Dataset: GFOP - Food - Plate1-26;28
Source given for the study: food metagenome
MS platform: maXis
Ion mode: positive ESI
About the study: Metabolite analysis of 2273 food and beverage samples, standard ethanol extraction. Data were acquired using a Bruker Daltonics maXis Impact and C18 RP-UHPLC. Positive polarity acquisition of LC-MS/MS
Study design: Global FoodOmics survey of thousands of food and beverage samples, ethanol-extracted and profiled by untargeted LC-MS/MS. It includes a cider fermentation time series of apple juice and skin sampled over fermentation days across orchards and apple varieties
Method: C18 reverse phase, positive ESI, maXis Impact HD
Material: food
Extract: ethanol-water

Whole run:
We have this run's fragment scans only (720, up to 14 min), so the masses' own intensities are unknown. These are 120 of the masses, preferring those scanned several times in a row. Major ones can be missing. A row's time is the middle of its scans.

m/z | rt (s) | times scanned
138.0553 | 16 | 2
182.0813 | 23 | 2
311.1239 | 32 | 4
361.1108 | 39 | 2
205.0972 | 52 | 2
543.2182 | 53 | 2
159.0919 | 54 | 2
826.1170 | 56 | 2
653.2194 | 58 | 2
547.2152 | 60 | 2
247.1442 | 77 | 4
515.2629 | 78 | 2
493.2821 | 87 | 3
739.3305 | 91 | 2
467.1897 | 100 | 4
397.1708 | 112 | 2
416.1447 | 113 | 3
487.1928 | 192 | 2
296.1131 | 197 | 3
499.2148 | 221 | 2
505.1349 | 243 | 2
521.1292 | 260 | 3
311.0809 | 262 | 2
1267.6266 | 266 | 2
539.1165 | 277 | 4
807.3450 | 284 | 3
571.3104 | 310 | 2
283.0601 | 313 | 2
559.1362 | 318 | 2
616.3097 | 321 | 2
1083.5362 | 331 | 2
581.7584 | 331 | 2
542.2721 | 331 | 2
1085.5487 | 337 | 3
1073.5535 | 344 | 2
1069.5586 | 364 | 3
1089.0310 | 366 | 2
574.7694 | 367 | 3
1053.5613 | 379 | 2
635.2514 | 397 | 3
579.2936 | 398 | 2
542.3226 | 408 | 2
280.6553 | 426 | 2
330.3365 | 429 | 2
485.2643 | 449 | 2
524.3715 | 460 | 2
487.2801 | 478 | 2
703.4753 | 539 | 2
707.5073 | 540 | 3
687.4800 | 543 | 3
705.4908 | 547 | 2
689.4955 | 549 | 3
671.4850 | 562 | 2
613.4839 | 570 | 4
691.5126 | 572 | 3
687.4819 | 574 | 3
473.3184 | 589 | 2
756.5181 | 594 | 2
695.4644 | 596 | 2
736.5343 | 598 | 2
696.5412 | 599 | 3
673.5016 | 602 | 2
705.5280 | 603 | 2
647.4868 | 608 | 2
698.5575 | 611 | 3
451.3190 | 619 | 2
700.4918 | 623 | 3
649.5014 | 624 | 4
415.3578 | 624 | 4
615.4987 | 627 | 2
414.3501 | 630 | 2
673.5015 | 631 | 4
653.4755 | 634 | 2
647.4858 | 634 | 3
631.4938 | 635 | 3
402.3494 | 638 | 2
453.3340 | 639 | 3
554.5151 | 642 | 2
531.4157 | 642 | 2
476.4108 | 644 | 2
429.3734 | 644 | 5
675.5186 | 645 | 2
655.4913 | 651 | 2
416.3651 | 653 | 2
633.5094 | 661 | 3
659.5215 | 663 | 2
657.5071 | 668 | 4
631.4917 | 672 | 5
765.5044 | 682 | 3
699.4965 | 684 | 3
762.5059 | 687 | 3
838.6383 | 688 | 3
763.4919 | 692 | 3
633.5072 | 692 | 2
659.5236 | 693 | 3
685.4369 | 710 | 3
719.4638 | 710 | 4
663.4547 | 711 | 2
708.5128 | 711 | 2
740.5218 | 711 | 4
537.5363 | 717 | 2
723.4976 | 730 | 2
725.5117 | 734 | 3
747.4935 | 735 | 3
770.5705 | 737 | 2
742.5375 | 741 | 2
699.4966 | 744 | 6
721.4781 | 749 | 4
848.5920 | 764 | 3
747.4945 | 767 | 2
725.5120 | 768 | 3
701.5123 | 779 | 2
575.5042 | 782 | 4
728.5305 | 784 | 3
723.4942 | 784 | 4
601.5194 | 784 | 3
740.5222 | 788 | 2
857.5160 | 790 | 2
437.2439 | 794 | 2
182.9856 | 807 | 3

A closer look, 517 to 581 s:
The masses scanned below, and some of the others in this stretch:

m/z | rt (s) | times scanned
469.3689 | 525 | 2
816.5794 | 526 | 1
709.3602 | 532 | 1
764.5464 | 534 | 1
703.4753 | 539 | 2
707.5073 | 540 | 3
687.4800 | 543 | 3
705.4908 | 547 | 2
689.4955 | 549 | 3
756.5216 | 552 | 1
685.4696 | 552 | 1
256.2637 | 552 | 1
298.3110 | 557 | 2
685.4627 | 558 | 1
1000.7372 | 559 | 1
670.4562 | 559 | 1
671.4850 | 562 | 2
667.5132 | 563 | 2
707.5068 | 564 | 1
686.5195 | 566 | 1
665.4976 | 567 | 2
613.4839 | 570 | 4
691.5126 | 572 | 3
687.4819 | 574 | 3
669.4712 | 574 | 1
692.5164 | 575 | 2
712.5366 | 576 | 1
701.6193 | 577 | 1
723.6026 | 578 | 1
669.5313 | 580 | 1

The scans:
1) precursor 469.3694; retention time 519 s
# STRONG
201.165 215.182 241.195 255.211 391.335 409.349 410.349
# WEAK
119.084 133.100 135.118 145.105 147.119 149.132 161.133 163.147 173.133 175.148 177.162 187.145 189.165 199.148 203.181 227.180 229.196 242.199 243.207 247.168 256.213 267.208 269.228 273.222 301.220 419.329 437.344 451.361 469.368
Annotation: C31H49O3+; most likely C31H48O3 as [M+H]+. No structure assigned.

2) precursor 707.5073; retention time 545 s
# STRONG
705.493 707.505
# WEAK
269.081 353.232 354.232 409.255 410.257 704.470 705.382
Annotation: Best ion formula, uncertain: C39H72NaO9+.

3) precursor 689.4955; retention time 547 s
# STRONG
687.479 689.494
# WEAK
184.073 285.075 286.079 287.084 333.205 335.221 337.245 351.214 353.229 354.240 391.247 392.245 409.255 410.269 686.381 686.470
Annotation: Best ion formula, uncertain: C39H70NaO8+. A better scan would help confirm this.

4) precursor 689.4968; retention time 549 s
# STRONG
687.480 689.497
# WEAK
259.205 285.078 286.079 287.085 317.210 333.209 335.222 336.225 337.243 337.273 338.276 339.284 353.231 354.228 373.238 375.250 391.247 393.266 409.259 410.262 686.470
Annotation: Best ion formula, uncertain: C39H70NaO8+. A better scan would help confirm this.

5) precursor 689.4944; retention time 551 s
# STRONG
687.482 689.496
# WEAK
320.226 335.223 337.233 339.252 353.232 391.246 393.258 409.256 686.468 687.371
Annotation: Best ion formula, uncertain: C39H70NaO8+. A better scan would help confirm this.

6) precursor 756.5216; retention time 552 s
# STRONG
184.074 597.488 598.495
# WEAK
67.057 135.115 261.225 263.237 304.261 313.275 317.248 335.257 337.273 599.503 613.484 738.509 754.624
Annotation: Tentatively the lipid PE 36:4;O (C41H74NO9P, [M+H]+). Confidence 0.61.
Peak assignments: 613.484 C39H65O5+; 599.503 C39H67O4+; 598.495 C39H66O4+•; 317.248 C21H33O2+; 184.074 C5H15NO4P+

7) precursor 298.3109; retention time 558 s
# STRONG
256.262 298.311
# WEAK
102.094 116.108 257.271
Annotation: The ion is C19H40NO+. A better scan would help confirm this.

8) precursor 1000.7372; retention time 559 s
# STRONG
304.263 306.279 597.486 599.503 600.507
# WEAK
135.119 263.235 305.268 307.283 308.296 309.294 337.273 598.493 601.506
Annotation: C59H103NO9P+; most likely C59H102NO9P as [M+H]+. No structure assigned. Confidence 0.71.
Possible structures for C59H102NO9P [M+H]+ (probability): CCC=CCC=CCC=CCCCCCCCC(=O)OC(COC(=O)CCCCCCCC=CCC=CCCCCC)COP(=O)(O)OCCNC(=O)CCCCCCCC=CCC=CCCCCC (0.12); not listed (0.88)
Peak assignments: 599.503 C39H67O4+; 597.486 C32H70O7P+; 306.279 C20H36NO+; 304.263 C20H34NO+

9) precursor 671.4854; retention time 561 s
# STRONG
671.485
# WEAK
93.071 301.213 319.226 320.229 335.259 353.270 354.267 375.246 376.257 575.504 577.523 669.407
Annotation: Best ion formula, uncertain: C39H68NaO7+.
Peak assignments: 671.485 C39H68NaO7+ precursor; 353.270 C21H37O4+; 335.259 C21H35O3+; 319.226 C18H32NaO3+; 93.071 C7H9+

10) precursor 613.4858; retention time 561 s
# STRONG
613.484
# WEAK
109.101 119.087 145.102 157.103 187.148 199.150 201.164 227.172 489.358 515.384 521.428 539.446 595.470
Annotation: Best ion formula, uncertain: C39H65O5+. A better scan would help confirm this. Confidence 0.76.
Peak assignments: 613.484 C39H65O5+ precursor; 539.446 C36H59O3+; 489.358 C30H49O5+; 201.164 C15H21+; 187.148 C14H19+; 145.102 C11H13+; 119.087 C9H11+; 109.101 C8H13+

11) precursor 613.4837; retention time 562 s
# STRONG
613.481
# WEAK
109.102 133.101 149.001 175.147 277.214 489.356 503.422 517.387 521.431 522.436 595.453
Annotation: Best ion formula, uncertain: C39H65O5+. A better scan would help confirm this.

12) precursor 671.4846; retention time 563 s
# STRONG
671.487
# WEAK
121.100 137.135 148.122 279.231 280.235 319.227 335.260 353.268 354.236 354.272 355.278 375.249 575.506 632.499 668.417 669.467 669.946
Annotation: Best ion formula, uncertain: C39H68NaO7+. A better scan would help confirm this.

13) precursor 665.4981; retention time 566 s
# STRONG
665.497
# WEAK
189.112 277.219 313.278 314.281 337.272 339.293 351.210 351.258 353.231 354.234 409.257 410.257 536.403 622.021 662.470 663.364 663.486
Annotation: Best ion formula, uncertain: C37H70NaO8+. A better scan would help confirm this.

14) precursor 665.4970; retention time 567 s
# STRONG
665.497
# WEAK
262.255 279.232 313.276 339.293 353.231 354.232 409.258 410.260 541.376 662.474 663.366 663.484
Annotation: Best ion formula, uncertain: C37H70NaO8+. Confidence 0.77.
Peak assignments: 665.497 C37H70NaO8+ precursor; 409.258 C21H38NaO6+; 353.231 C18H34NaO5+; 313.276 C19H37O3+; 279.232 C18H31O2+

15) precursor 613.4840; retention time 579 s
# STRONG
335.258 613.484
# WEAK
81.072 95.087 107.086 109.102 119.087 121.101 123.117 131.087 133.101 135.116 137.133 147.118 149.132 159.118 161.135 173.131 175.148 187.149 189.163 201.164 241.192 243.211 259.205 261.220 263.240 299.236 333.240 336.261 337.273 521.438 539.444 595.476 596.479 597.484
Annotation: The ion is C39H65O5+. A better scan would help confirm this.

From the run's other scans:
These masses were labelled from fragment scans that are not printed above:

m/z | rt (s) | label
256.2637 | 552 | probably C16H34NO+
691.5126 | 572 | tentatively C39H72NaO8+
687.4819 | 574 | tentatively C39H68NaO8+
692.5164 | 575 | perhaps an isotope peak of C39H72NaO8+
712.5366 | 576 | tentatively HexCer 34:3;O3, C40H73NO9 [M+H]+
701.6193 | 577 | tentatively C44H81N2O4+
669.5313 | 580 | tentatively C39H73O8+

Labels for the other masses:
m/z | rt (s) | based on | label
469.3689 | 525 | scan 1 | probably C31H48O3 [M+H]+
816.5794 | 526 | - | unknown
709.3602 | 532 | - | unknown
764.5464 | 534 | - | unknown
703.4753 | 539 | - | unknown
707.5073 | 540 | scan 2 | tentatively C39H72NaO9+
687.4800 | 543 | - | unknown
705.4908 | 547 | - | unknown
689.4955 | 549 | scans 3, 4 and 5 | tentatively C39H70NaO8+
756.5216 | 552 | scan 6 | tentatively PE 36:4;O, C41H74NO9P [M+H]+
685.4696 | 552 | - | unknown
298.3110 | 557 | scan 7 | probably C19H40NO+
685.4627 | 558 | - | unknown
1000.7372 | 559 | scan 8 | probably C59H102NO9P [M+H]+
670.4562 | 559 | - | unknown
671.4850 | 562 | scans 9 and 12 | tentatively C39H68NaO7+
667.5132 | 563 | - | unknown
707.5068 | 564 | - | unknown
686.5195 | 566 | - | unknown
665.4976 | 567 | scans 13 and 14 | tentatively C37H70NaO8+
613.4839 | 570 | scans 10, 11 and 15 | tentatively C39H65O5+
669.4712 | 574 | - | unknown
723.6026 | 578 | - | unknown